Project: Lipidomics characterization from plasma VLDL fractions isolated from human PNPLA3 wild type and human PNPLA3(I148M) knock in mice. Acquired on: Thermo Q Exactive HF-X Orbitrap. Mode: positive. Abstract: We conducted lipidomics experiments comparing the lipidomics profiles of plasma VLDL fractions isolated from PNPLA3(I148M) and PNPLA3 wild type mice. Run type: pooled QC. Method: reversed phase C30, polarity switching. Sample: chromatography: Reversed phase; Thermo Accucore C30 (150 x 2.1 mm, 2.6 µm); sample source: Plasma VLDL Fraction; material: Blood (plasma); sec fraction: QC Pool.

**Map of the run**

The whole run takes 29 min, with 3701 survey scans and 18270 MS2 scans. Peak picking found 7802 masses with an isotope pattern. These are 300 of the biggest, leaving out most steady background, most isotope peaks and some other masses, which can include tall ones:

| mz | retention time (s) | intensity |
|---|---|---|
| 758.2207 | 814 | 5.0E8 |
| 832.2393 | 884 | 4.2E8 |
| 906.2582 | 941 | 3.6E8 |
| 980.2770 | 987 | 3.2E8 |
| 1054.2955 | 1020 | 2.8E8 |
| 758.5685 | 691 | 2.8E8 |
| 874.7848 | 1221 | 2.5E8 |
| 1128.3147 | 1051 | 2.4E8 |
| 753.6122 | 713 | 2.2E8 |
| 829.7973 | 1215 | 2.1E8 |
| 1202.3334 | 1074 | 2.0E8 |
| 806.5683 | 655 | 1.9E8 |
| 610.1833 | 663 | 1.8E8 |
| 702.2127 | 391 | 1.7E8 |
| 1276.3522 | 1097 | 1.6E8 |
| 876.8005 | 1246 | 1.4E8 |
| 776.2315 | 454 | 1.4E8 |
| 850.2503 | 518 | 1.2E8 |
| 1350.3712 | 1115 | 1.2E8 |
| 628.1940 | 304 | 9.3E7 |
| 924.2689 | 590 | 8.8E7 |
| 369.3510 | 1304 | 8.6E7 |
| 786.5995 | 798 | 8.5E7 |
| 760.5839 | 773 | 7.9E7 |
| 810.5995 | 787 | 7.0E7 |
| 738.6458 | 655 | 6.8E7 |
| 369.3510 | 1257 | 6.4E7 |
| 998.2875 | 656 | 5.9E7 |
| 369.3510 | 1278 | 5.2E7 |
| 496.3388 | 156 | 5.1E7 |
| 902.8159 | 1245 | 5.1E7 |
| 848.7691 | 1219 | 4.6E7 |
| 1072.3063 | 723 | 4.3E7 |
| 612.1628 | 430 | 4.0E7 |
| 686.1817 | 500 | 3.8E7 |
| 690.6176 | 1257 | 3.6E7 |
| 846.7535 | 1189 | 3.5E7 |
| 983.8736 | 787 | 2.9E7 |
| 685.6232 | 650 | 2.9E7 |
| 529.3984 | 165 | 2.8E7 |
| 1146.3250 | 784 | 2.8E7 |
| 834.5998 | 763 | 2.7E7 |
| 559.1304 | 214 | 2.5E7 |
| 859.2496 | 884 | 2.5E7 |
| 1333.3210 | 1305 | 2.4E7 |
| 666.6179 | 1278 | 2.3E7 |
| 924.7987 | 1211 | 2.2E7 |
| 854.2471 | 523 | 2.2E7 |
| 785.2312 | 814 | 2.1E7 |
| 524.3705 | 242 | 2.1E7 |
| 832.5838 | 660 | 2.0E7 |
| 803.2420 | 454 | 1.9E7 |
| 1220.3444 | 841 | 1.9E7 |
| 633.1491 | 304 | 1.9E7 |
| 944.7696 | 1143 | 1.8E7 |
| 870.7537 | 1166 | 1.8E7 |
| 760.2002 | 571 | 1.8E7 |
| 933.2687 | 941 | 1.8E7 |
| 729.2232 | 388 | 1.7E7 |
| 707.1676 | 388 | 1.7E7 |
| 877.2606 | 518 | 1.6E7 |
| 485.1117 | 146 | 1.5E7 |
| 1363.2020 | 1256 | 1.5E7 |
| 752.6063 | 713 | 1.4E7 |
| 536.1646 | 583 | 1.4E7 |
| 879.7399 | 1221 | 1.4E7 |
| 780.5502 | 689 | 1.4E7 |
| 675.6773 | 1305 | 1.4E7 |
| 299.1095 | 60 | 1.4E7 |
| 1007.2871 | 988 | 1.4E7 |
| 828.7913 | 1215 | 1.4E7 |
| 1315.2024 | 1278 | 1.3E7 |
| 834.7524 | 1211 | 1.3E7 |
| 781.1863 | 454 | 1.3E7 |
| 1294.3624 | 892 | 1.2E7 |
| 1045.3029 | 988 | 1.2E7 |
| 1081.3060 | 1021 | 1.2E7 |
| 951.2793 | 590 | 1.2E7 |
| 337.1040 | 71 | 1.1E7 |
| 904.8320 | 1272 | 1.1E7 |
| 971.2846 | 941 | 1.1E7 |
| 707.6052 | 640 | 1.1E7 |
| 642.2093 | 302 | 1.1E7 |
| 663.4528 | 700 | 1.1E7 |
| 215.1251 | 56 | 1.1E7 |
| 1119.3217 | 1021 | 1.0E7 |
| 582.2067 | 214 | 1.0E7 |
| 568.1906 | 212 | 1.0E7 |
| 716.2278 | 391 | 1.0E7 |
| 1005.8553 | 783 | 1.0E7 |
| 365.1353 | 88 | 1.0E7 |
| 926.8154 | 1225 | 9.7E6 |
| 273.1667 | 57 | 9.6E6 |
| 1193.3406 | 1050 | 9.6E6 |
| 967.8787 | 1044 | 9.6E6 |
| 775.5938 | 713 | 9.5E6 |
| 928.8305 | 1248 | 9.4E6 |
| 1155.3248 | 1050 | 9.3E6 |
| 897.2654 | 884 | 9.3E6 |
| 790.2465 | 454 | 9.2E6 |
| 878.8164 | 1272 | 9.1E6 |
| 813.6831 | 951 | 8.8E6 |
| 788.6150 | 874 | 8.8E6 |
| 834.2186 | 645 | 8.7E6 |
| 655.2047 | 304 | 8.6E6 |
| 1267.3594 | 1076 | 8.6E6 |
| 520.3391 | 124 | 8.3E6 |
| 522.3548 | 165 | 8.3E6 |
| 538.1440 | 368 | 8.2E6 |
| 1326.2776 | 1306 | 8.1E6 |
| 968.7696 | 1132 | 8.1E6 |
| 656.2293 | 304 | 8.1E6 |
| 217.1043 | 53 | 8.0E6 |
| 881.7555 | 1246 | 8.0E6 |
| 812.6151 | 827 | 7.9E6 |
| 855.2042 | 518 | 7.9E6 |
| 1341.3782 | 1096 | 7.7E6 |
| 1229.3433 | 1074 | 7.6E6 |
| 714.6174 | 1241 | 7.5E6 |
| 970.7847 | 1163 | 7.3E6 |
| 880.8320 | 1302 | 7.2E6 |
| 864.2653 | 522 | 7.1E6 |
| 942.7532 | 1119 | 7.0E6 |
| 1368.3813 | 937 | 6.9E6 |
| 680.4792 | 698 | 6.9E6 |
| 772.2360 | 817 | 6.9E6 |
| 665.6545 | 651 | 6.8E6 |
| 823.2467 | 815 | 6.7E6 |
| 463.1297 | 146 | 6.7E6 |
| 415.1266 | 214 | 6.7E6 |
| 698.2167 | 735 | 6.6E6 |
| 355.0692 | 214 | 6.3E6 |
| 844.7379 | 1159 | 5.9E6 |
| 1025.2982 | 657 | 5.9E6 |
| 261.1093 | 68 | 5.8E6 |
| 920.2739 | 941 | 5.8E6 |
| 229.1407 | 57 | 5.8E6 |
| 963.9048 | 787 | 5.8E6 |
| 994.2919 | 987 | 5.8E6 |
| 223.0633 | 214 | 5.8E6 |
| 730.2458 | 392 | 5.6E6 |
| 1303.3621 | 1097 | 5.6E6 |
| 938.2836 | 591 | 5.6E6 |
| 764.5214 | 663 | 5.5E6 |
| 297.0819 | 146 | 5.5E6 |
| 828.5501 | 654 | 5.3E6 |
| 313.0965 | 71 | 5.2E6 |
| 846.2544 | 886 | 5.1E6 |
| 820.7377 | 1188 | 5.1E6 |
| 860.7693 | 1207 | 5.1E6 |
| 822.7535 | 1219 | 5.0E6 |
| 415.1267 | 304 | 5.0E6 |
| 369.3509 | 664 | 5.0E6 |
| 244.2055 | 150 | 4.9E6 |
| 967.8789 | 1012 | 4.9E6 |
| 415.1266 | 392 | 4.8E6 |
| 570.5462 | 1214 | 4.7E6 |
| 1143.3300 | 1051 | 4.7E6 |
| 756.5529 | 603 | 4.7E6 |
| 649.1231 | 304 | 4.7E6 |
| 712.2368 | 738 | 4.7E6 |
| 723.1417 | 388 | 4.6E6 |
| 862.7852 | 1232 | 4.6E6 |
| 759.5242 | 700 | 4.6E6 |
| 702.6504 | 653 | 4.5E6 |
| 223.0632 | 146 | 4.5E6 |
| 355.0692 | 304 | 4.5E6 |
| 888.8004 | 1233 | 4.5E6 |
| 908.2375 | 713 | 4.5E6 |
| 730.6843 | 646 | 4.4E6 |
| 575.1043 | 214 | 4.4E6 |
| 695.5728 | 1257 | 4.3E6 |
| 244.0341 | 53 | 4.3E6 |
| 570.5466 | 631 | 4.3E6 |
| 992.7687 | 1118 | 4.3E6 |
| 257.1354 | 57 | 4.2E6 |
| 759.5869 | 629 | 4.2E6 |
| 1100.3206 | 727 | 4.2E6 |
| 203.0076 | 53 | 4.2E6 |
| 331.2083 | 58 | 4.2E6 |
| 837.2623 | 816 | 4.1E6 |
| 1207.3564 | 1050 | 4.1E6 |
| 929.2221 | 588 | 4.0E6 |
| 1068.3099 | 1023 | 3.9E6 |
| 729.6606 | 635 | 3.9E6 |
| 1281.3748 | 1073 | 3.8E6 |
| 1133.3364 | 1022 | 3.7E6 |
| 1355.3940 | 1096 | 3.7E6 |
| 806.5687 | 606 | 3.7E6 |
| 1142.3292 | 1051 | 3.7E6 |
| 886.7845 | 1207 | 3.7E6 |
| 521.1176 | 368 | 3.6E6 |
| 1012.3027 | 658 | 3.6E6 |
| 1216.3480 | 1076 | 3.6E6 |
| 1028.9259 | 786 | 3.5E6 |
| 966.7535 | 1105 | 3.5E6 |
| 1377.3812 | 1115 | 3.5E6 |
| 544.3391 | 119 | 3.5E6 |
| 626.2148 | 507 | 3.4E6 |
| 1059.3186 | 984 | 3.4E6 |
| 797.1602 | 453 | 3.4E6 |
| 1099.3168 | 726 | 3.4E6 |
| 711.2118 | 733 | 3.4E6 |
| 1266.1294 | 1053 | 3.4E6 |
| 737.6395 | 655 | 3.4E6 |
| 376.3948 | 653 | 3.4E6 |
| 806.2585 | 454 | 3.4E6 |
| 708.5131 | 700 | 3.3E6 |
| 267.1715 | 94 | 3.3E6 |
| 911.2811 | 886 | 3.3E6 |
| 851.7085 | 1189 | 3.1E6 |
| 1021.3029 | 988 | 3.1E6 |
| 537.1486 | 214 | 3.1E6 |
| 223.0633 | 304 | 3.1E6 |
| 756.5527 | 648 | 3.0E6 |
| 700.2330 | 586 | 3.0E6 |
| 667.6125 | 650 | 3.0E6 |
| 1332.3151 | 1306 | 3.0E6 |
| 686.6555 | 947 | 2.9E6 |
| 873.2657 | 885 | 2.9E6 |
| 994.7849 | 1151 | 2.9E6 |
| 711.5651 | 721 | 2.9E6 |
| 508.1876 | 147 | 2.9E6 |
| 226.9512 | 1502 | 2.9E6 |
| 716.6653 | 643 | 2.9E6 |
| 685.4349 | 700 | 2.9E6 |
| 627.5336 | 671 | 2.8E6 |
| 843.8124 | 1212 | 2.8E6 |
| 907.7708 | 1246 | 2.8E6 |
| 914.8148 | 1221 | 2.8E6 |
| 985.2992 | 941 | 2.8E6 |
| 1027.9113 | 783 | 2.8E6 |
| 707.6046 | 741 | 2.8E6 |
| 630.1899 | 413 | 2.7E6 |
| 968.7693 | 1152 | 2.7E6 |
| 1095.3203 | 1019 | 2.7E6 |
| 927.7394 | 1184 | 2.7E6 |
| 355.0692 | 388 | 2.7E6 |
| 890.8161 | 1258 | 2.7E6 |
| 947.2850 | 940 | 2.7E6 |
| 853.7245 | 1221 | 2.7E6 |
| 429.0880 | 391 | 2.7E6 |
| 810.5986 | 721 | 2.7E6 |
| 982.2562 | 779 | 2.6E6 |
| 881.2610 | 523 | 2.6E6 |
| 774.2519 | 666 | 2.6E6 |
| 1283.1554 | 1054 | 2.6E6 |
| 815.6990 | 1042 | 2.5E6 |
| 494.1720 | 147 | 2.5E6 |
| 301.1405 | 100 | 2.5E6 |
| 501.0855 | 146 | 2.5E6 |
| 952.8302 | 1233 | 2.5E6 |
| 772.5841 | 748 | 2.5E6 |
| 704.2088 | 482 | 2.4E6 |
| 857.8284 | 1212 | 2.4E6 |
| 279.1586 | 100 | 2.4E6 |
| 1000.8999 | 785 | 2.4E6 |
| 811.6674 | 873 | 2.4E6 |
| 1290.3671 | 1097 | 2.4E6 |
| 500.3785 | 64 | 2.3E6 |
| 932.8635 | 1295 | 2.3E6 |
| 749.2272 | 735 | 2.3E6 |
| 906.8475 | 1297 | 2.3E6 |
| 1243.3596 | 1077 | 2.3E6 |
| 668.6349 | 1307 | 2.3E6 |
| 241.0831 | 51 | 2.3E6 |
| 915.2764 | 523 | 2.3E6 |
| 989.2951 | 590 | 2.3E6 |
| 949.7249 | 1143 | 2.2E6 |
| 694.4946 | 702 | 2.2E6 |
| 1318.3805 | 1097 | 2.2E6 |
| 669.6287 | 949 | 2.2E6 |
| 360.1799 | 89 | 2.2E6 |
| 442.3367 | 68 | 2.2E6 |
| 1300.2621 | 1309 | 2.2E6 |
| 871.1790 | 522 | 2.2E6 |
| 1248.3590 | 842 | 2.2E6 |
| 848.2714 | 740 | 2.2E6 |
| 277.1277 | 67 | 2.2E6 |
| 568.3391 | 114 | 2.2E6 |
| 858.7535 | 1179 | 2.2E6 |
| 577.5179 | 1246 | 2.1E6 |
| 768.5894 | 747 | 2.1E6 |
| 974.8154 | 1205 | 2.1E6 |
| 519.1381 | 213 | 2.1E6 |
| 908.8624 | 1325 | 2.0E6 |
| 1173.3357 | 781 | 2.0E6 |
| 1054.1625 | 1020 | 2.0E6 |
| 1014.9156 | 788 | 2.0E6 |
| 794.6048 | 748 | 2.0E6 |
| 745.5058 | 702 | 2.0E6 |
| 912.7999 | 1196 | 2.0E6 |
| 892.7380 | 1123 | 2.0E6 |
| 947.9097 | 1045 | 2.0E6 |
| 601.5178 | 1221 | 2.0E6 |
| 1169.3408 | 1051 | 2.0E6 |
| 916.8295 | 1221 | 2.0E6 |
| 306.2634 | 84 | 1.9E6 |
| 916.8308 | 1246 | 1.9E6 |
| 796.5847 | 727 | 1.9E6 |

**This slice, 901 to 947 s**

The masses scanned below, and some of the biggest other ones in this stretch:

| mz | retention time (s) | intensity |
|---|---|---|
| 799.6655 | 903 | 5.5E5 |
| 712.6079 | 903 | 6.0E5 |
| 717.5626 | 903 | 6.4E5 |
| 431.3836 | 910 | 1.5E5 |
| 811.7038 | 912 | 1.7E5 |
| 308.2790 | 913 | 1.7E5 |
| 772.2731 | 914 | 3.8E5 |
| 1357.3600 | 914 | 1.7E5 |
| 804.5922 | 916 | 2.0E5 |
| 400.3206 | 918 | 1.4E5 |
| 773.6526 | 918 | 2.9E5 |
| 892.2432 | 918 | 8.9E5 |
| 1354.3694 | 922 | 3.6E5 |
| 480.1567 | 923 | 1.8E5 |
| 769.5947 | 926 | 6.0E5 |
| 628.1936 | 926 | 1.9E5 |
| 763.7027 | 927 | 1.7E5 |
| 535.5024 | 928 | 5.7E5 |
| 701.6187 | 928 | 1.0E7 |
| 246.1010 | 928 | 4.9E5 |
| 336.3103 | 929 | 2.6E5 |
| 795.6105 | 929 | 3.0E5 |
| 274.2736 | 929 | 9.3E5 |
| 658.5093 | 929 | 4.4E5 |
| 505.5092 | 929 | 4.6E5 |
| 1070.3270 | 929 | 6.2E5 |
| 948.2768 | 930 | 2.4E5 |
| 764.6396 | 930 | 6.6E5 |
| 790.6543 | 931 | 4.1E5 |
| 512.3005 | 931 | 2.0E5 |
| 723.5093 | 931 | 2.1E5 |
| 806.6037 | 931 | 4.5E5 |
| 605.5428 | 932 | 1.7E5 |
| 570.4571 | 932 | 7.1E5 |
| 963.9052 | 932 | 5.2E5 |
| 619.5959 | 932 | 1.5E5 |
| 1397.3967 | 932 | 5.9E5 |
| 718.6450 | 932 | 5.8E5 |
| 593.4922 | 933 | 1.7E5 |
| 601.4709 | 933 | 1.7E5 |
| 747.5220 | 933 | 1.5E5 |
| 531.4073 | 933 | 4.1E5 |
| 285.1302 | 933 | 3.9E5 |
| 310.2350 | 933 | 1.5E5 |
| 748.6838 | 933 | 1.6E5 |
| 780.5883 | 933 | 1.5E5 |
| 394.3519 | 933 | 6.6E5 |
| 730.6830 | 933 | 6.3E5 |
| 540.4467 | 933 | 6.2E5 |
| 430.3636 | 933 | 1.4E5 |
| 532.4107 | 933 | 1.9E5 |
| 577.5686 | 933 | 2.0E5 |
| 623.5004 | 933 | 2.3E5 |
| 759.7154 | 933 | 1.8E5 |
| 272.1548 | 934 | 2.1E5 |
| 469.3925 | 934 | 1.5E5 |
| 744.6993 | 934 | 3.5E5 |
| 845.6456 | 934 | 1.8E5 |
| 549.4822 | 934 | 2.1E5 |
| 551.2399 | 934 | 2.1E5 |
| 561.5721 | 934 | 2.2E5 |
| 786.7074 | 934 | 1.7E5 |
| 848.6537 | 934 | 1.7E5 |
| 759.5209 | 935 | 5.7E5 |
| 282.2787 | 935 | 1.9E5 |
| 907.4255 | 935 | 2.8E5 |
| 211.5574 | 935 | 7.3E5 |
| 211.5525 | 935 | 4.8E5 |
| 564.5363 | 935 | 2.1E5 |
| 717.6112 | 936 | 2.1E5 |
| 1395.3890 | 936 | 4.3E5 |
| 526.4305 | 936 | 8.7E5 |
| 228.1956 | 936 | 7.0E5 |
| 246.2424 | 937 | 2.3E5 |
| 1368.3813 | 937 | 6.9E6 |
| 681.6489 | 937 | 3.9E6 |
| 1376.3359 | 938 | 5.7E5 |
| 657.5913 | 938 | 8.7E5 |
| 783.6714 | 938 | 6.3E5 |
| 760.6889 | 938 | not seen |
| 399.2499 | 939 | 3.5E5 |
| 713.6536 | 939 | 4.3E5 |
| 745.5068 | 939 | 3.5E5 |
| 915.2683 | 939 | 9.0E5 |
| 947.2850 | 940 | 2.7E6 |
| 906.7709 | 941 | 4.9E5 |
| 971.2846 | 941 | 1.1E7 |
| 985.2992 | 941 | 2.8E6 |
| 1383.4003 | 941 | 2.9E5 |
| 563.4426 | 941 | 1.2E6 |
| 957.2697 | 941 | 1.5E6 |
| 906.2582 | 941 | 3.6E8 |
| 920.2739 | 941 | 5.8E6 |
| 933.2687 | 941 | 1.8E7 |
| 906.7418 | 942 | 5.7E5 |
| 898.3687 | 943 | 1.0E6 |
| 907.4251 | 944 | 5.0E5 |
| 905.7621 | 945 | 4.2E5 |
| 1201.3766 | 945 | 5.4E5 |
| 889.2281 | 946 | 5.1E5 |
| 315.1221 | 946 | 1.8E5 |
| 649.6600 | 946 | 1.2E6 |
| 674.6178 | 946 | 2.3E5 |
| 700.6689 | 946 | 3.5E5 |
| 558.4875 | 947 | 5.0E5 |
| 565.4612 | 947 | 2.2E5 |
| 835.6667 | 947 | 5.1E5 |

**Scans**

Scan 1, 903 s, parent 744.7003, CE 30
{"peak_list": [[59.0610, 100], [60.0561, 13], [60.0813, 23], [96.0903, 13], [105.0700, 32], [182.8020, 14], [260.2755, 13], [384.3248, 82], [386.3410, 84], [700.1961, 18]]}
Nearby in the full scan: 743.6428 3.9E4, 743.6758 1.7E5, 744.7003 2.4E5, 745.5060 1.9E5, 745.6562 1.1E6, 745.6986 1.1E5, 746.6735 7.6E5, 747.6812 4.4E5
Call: By mass alone: 105.0700 C8H9+, 60.0813 C3H10N+. No confident formula. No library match.

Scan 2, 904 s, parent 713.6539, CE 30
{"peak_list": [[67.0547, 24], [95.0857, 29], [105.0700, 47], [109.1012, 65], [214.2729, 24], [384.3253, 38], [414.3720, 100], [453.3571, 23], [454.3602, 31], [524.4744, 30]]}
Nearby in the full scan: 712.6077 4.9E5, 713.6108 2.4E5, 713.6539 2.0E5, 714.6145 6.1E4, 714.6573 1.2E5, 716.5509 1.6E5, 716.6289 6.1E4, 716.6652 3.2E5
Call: By mass alone: 109.1012 C8H13+, 105.0700 C8H9+, 95.0857 C7H11+, 67.0547 C5H7+. No confident formula. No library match. The spectrum may be mixed.

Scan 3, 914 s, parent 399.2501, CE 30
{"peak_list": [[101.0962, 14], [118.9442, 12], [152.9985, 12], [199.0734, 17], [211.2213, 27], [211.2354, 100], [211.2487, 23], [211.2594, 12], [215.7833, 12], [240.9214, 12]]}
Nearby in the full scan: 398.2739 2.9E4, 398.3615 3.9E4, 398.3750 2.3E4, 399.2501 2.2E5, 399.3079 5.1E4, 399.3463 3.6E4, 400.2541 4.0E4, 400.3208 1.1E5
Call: Peaks explained: 199.0734 C6H16O5P+, 101.0962 C6H13O+. Ion formula probably C18H40O7P+. Much of the strong signal is not assigned to this ion.

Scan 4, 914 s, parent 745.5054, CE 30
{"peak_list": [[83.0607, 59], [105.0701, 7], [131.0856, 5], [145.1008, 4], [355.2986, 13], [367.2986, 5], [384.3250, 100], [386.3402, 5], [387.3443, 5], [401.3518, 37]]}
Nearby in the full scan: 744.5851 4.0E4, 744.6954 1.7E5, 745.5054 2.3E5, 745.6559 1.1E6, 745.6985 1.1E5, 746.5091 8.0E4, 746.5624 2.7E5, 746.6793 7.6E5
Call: By mass alone: 105.0701 C8H9+, 83.0607 C4H7N2+. No confident formula. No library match. The spectrum may be mixed.

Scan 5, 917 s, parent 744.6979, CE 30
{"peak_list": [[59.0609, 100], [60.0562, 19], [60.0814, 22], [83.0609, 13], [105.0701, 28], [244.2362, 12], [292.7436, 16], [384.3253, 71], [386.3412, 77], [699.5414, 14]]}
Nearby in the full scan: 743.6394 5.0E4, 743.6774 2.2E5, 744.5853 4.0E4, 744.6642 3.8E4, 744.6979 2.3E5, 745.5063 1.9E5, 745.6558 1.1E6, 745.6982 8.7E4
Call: By mass alone: 105.0701 C8H9+, 83.0609 C4H7N2+, 59.0609 C2H7N2+. Ranked ion formulas (unconfirmed): C47H90N3O3+, score 0.17. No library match.

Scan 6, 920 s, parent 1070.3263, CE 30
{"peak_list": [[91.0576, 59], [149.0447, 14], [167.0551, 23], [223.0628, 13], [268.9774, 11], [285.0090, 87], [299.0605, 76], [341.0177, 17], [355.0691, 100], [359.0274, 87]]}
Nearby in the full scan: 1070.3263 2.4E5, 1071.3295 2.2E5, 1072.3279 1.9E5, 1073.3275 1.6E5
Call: Likely siloxane background ion.

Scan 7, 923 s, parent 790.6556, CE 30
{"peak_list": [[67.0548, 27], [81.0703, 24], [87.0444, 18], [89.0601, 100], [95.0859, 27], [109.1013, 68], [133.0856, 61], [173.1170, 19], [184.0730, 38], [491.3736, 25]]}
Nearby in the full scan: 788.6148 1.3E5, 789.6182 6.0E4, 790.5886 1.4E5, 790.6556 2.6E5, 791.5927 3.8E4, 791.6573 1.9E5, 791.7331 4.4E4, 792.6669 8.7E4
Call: By mass alone: 133.0856 C6H13O3+, 109.1013 C8H13+, 95.0859 C7H11+, 89.0601 C4H9O2+, 81.0703 C6H9+. No confident formula. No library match.

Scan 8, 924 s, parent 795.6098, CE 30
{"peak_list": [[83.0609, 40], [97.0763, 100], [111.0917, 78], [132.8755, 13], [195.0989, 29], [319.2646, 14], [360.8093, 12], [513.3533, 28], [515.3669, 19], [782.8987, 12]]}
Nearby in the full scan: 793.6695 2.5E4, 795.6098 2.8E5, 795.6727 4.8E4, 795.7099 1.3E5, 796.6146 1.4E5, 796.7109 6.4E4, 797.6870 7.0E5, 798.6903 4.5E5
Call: By mass alone: 111.0917 C6H11N2+, 97.0763 C5H9N2+, 83.0609 C4H7N2+. No confident formula. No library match.

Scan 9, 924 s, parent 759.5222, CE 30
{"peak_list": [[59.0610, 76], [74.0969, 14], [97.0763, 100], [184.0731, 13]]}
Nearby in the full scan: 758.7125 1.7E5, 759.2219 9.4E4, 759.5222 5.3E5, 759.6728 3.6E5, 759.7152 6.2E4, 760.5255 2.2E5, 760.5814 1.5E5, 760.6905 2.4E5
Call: By mass alone: 97.0763 C5H9N2+, 74.0969 C4H12N+. No confident formula. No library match.

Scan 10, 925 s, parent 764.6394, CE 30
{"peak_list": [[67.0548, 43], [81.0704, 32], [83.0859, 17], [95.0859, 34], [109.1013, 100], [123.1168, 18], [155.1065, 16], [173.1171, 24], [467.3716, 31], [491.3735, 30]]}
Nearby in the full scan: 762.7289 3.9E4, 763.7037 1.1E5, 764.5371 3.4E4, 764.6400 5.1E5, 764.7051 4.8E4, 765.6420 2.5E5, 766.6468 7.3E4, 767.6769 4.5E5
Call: By mass alone: 173.1171 C9H17O3+, 109.1013 C8H13+, 95.0859 C7H11+, 81.0704 C6H9+, 67.0548 C5H7+. No confident formula. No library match.

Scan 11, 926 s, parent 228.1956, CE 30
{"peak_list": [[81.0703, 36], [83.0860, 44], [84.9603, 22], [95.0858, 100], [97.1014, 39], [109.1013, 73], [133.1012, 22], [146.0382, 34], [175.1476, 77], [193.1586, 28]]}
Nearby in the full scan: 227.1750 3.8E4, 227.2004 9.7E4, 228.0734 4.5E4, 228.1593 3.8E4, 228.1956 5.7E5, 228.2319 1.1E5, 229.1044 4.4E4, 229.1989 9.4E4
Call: Peaks explained: 175.1476 C13H19+, 109.1013 C8H13+, 97.1014 C7H13+, 95.0858 C7H11+, 83.0860 C6H11+, 81.0703 C6H9+. Ion formula C13H26NO2+; adduct and structure open. Likely class: Fatty Acyls.

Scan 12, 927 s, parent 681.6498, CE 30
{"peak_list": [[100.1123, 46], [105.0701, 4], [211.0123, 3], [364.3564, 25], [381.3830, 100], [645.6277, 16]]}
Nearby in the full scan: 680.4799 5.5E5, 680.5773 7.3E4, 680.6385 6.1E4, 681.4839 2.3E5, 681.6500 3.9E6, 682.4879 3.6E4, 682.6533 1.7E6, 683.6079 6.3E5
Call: Fragments: 105.0701 C8H9+, 100.1123 C6H14N+. Ion formula C42H85N2O4+; adduct and structure open.

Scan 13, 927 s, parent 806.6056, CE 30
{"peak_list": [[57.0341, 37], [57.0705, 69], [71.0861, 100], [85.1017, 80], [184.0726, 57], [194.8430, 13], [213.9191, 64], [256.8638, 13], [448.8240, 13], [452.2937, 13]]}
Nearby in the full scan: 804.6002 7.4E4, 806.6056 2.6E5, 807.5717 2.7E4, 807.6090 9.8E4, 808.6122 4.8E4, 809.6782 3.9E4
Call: Fragment formulas: 85.1017 C6H13+, 71.0861 C5H11+, 57.0705 C4H9+. Level 4: C47H85NO7P+.

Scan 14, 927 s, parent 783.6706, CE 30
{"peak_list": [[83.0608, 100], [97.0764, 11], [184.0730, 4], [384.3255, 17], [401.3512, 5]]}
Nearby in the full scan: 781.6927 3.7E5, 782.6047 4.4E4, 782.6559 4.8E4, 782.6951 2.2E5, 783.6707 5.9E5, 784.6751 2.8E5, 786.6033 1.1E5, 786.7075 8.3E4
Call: By mass alone: 97.0764 C5H9N2+, 83.0608 C4H7N2+. No confident formula. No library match.

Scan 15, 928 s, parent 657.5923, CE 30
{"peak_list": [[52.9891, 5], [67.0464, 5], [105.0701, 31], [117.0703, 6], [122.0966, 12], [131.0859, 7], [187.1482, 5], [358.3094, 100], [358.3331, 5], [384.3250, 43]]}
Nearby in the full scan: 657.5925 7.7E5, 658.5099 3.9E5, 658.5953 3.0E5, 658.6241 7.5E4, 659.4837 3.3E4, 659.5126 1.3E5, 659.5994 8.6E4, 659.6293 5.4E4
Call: Assigned product ions: 131.0859 C10H11+, 122.0966 C8H12N+, 117.0703 C9H9+, 105.0701 C8H9+. Ion formula probably C42H77N2O3+.

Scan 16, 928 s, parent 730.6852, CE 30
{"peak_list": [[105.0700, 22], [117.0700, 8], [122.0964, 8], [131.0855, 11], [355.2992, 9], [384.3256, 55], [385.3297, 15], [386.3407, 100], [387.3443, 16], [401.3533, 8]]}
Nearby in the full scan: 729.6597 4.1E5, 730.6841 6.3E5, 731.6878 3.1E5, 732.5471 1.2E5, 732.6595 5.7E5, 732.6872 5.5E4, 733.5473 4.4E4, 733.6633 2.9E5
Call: By mass alone: 131.0855 C10H11+, 122.0964 C8H12N+, 117.0700 C9H9+, 105.0700 C8H9+. No confident formula. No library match.

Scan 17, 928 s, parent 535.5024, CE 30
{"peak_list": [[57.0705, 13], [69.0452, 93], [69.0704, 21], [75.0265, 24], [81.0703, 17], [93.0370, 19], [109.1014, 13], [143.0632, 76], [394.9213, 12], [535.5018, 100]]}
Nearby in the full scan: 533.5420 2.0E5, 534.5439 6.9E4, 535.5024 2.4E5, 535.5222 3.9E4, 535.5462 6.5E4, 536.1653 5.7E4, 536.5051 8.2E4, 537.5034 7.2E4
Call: By mass alone: 109.1014 C8H13+, 81.0703 C6H9+, 69.0704 C5H9+, 69.0452 C3H5N2+. No confident formula. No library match.

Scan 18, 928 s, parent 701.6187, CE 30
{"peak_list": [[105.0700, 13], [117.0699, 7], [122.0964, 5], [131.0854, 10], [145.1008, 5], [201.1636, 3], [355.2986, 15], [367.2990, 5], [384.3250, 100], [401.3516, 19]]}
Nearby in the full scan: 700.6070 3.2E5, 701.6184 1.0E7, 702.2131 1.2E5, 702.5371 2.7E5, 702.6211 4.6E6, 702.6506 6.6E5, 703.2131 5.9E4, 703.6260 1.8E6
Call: Fragments: 367.2990 C26H39O+, 131.0854 C10H11+, 117.0699 C9H9+, 105.0700 C8H9+. Ion formula probably C44H81N2O4+. Likely class: Fatty Acyls.
Possible structures for C44H80N2O4 [M+H]+ (probability):
CCCCCCC(O)CCCCCCCCCCC(=O)NCc1cccc(CNC(=O)CCCCCCCCCCC(O)CCCCCC)c1 (0.51)
other (0.49)

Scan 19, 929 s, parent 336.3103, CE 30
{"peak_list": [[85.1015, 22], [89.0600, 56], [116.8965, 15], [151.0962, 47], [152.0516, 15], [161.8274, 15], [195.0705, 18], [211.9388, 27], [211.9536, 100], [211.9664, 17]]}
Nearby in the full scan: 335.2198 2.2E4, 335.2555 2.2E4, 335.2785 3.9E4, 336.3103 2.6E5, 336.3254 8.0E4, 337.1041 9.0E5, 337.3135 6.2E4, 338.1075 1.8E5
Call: Ion formula C18H42NO4+; adduct and structure open. A better scan would help confirm this. Much of the strong signal is not assigned to this ion.

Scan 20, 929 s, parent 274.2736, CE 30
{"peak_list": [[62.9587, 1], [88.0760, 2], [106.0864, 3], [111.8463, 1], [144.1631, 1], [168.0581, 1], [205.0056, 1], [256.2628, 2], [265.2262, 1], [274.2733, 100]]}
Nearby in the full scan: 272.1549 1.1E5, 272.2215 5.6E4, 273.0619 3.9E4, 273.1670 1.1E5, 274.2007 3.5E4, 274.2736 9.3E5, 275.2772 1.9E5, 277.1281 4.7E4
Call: Losses from the precursor: H2O to 256.2628. Peaks explained: 106.0864 C4H12NO2+, 88.0760 C4H10NO+. [M+H]+ of C16H35NO2; a weak lead is Lauryldiethanolamine, CCCCCCCCCCCCN(CCO)CCO or something close to it.

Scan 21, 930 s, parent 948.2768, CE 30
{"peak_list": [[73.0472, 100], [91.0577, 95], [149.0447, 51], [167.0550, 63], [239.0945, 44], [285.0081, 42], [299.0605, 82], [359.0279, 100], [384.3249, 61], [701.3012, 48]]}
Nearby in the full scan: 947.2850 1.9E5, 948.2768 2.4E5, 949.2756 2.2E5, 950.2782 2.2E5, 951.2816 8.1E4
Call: By mass alone: 149.0447 C5H9O5+. No confident formula. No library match.

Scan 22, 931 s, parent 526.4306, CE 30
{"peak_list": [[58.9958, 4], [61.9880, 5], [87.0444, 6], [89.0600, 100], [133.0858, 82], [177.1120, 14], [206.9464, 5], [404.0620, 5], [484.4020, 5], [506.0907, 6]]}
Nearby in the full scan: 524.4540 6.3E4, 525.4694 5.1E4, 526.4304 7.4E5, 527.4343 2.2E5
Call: C27H60NO8+; most likely C27H56O8 as [M+NH4]+. No structure assigned. Likely class: Organooxygen compounds.
Possible structures for C27H56O8 [M+NH4]+ (probability):
CCCCCCCCCCCCCOCCOCCOCCOCCOCCOCCOCCO (0.19)
CCCCCCCCCCCC(C)OCCOCCOCCOCCOCCOCCOCCO (in silico) (0.10)
other (0.71)

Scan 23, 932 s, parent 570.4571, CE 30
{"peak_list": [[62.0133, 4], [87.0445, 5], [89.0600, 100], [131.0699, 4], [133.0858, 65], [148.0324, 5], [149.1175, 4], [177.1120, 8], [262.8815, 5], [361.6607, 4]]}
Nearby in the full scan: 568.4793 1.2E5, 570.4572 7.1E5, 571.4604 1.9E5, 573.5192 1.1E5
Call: Assigned product ions: 177.1120 C8H17O4+, 149.1175 C7H17O3+, 133.0858 C6H13O3+, 131.0699 C6H11O3+, 89.0600 C4H9O2+, 87.0445 C4H7O2+. C29H64NO9+; most likely C29H60O9 as [M+NH4]+. No structure assigned. Likely class: Organooxygen compounds.
Possible structures for C29H60O9 [M+NH4]+ (probability):
CCCCCCCCCCCC(C)OCCOCCOCCOCCOCCOCCOCCOCCO (0.26)
CCCCCCCCCCCCCOCCOCCOCCOCCOCCOCCOCCOCCO (0.14)
CCCCCCCCCCC(CC)OCCOCCOCCOCCOCCOCCOCCOCCO (in silico) (0.04)
CCCCCCC(CCCCCC)OCCOCCOCCOCCOCCOCCOCCOCCO (in silico) (0.03)
other (0.53)

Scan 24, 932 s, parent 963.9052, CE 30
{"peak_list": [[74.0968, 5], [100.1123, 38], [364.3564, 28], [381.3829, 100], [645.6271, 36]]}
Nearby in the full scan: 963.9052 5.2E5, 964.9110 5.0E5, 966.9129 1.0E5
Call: By mass alone: 100.1123 C6H14N+, 74.0968 C4H12N+. No confident formula. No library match.

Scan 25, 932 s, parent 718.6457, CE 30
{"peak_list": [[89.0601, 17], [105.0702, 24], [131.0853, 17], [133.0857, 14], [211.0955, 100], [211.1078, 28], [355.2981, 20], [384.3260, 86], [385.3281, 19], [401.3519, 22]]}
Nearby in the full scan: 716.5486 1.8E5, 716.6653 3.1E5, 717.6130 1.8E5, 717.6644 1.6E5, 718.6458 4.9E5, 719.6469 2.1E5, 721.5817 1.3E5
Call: By mass alone: 133.0857 C6H13O3+, 131.0853 C10H11+, 105.0702 C8H9+, 89.0601 C4H9O2+. No confident formula. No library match.

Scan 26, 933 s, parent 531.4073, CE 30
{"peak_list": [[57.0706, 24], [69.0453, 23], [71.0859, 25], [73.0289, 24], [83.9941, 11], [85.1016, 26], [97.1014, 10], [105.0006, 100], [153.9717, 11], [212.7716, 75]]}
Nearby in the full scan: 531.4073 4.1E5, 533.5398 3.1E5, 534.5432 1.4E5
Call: Assigned ions: 105.0006 C3H5O2S+, 85.1016 C6H13+, 71.0859 C5H11+, 57.0706 C4H9+. Ion formula probably C30H59O5S+.
Possible structures for C30H58O5S [M+H]+ (probability):
Didodecyl 3,3'-sulphinylbispropionate, CCCCCCCCCCCCOC(=O)CC[S+]([O-])CCC(=O)OCCCCCCCCCCCC (0.14)
CCCCCCCCCCCCOC(=O)CCSCCC(=O)OCCCCCCCCCCCCO (in silico) (0.03)
other (0.83)

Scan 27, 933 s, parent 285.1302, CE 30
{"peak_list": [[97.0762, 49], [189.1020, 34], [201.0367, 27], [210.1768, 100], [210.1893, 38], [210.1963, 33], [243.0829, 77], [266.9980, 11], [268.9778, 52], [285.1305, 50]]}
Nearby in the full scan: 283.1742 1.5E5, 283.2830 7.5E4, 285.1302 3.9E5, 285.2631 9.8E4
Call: Losses from the precursor: C3H6 to 243.0829. No confident formula. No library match.

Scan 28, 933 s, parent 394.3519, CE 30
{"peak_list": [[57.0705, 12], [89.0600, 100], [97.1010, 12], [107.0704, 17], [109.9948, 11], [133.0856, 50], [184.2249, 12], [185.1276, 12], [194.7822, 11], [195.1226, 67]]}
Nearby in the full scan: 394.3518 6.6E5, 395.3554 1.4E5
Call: C21H48NO5+; most likely C21H44O5 as [M+NH4]+. No structure assigned. Likely class: Organooxygen compounds.
Possible structures for C21H44O5 [M+NH4]+ (probability):
2-[2-[2-(2-tridecoxyethoxy)ethoxy]ethoxy]ethanol, CCCCCCCCCCCCCOCCOCCOCCOCCO (0.16)
CCCCCCCCCCCC(C)OCCOCCOCCOCCO (in silico) (0.03)
other (0.81)

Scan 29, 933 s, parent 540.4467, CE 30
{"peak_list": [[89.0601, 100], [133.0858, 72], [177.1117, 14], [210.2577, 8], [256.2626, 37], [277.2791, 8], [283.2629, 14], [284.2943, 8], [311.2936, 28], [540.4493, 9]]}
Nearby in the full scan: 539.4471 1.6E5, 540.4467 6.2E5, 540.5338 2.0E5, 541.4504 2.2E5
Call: C28H62NO8+; most likely C28H58O8 as [M+NH4]+. No structure assigned. Likely class: Organooxygen compounds.
Possible structures for C28H58O8 [M+NH4]+ (probability):
CCCCCCCCCCCCCCOCCOCCOCCOCCOCCOCCOCCO (0.52)
other (0.48)

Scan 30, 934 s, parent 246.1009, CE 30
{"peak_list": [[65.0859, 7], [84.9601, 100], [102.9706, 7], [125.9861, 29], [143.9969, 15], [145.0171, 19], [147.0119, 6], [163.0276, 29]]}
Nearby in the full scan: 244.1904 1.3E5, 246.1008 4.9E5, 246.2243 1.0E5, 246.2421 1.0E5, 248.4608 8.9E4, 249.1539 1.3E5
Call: Probably not a sample metabolite as such: calcium adduct ion, CaC9H20NO4+.

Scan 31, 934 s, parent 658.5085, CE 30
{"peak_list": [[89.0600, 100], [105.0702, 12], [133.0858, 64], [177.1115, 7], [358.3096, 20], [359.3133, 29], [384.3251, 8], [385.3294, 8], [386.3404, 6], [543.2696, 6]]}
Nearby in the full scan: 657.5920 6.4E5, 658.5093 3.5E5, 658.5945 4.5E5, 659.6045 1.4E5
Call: Assigned product ions: 177.1115 C8H17O4+, 133.0858 C6H13O3+, 105.0702 C8H9+, 89.0600 C4H9O2+. C33H72NO11+; most likely C33H68O11 as [M+NH4]+. No structure assigned. The spectrum may be mixed.
Possible structures for C33H68O11 [M+NH4]+ (probability):
C13-Alcohol-10-ethoxylate, CCCCCCCCCCCCCOCCOCCOCCOCCOCCOCCOCCOCCOCCOCCO (0.38)
other (0.62)

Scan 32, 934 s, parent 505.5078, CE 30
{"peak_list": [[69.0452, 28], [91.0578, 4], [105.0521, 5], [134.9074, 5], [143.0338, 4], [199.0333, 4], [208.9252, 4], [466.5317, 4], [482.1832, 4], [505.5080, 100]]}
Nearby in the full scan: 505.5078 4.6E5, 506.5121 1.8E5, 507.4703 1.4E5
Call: By mass alone: 143.0338 C6H7O4+, 69.0452 C3H5N2+. Ranked ion formulas (unconfirmed): C33H65N2O+, score 0.10. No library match.

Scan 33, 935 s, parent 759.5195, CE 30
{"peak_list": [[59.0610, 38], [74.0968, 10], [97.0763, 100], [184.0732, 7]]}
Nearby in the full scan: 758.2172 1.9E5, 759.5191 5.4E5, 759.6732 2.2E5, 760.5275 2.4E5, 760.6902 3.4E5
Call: By mass alone: 97.0763 C5H9N2+, 74.0968 C4H12N+. No confident formula. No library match.

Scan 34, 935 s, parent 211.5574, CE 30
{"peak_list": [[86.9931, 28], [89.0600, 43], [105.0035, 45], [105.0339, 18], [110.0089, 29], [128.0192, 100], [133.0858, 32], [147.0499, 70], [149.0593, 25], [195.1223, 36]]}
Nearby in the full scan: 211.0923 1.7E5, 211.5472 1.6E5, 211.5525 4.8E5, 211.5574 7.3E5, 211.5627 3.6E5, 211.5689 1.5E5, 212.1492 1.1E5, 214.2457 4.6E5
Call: No confident formula. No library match. The spectrum may be mixed.

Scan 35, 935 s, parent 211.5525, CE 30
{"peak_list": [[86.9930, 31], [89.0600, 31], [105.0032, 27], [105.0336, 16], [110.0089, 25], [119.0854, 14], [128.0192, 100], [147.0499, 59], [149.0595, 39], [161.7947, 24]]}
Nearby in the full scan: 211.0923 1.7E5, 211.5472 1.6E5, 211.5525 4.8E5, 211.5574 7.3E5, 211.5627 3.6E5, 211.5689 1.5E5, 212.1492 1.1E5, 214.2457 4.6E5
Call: No confident formula. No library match. The spectrum may be mixed.

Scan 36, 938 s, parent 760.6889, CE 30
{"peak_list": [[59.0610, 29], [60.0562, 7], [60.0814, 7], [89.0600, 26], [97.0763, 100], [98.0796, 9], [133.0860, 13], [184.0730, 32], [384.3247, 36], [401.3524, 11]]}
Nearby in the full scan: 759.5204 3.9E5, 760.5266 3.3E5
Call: By mass alone: 133.0860 C6H13O3+, 97.0763 C5H9N2+, 89.0600 C4H9O2+. No confident formula. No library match.

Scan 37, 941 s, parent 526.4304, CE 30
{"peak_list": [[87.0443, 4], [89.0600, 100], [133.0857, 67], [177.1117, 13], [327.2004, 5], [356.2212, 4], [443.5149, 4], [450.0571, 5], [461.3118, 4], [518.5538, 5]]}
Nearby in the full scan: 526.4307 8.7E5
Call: C27H60NO8+; most likely C27H56O8 as [M+NH4]+. No structure assigned. Likely class: Organooxygen compounds.
Possible structures for C27H56O8 [M+NH4]+ (probability):
CCCCCCCCCCCCCOCCOCCOCCOCCOCCOCCOCCO (0.19)
CCCCCCCCCCCC(C)OCCOCCOCCOCCOCCOCCOCCO (in silico) (0.10)
other (0.71)

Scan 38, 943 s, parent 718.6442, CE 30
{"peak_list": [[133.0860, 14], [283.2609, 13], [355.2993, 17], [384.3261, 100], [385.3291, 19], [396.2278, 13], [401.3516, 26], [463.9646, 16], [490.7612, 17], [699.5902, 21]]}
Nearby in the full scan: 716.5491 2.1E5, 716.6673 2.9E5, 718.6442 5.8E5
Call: By mass alone: 133.0860 C6H13O3+. No confident formula. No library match.

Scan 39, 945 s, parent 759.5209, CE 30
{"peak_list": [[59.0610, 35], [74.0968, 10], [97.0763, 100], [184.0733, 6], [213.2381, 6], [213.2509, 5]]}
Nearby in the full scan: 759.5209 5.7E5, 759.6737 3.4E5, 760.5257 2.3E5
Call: By mass alone: 97.0763 C5H9N2+, 74.0968 C4H12N+. No confident formula. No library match.

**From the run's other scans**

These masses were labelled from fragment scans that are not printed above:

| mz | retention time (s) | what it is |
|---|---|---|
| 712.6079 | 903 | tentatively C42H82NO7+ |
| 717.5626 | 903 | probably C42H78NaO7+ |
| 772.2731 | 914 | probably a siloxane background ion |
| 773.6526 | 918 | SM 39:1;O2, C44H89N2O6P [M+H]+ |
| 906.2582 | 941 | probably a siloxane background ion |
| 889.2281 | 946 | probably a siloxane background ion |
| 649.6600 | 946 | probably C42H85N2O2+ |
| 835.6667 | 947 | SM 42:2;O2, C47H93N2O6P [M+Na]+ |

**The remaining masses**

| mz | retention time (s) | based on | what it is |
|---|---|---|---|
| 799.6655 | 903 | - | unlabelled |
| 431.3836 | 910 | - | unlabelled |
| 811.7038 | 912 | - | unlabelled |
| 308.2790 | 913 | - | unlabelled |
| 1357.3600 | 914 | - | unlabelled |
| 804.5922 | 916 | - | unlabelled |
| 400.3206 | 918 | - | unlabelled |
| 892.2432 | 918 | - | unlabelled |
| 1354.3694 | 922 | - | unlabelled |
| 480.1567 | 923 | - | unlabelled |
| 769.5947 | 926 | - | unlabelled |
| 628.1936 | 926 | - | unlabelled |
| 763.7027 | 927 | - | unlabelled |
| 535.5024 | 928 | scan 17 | unlabelled |
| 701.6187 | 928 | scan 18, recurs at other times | tentatively C44H81N2O4+ (perhaps background, or a peak's tail) |
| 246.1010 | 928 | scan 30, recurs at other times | probably a calcium adduct ion (perhaps background, or a peak's tail) |
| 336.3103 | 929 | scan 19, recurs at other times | probably C18H42NO4+ (the spectrum may be mixed) (perhaps background, or a peak's tail) |
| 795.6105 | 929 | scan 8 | unlabelled |
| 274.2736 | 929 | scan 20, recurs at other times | tentatively Lauryldiethanolamine or an isomer, C16H35NO2 [M+H]+, usually a lab contaminant (perhaps background, or a peak's tail) |
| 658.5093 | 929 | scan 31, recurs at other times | probably C33H68O11 [M+NH4]+ (the spectrum may be mixed) (perhaps background, or a peak's tail) |
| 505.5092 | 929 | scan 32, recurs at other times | unlabelled (perhaps background, or a peak's tail) |
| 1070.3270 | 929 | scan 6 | probably a siloxane background ion |
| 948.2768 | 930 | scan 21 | unlabelled |
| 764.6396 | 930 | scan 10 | unlabelled |
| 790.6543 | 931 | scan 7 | unlabelled |
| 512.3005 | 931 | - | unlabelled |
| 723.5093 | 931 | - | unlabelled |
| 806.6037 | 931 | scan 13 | C47H85NO7P+ |
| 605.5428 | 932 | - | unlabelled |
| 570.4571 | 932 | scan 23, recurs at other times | probably C29H60O9 [M+NH4]+ (perhaps background, or a peak's tail) |
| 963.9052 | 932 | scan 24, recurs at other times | unlabelled (perhaps background, or a peak's tail) |
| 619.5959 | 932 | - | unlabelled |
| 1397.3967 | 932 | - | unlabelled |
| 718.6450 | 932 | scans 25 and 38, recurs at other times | unlabelled (perhaps background, or a peak's tail) |
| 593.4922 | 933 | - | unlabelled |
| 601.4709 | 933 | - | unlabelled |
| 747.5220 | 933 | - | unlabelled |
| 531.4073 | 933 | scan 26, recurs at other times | tentatively C30H59O5S+ (perhaps background, or a peak's tail) |
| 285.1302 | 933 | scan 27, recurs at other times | unlabelled (perhaps background, or a peak's tail) |
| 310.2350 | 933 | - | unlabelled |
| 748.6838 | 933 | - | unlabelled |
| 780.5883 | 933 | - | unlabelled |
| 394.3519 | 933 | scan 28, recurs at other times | probably C21H44O5 [M+NH4]+ (perhaps background, or a peak's tail) |
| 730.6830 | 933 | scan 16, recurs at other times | unlabelled (perhaps background, or a peak's tail) |
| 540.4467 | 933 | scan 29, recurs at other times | probably C28H58O8 [M+NH4]+ (perhaps background, or a peak's tail) |
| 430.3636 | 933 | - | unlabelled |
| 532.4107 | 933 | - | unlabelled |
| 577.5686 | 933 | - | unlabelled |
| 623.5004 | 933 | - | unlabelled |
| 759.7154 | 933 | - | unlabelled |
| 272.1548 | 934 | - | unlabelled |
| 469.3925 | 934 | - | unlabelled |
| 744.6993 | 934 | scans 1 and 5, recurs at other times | unlabelled (perhaps background, or a peak's tail) |
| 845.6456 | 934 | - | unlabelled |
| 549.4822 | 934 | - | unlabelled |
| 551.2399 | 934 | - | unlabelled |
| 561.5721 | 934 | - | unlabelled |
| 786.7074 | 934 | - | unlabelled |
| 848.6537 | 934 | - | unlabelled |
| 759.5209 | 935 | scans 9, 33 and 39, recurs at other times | unlabelled (perhaps background, or a peak's tail) |
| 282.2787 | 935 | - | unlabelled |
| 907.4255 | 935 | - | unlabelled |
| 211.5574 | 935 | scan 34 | unlabelled |
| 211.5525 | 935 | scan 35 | unlabelled |
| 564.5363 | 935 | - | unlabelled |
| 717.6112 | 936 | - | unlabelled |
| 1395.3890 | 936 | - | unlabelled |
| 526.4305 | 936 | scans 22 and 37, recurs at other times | probably C27H56O8 [M+NH4]+ (perhaps background, or a peak's tail) |
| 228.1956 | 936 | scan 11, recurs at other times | C13H26NO2+ (perhaps background, or a peak's tail) |
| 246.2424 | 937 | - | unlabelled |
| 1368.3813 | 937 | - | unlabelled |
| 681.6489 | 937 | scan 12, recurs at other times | probably C42H85N2O4+ (perhaps background, or a peak's tail) |
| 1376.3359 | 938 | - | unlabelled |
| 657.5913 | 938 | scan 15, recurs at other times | tentatively C42H77N2O3+ (perhaps background, or a peak's tail) |
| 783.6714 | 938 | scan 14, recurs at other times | unlabelled (perhaps background, or a peak's tail) |
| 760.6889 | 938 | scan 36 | unlabelled |
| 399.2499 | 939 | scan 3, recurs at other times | tentatively C18H40O7P+ (the spectrum may be mixed) (perhaps background, or a peak's tail) |
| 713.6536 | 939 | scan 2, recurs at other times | unlabelled (perhaps background, or a peak's tail) |
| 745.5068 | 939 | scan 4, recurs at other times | unlabelled (perhaps background, or a peak's tail) |
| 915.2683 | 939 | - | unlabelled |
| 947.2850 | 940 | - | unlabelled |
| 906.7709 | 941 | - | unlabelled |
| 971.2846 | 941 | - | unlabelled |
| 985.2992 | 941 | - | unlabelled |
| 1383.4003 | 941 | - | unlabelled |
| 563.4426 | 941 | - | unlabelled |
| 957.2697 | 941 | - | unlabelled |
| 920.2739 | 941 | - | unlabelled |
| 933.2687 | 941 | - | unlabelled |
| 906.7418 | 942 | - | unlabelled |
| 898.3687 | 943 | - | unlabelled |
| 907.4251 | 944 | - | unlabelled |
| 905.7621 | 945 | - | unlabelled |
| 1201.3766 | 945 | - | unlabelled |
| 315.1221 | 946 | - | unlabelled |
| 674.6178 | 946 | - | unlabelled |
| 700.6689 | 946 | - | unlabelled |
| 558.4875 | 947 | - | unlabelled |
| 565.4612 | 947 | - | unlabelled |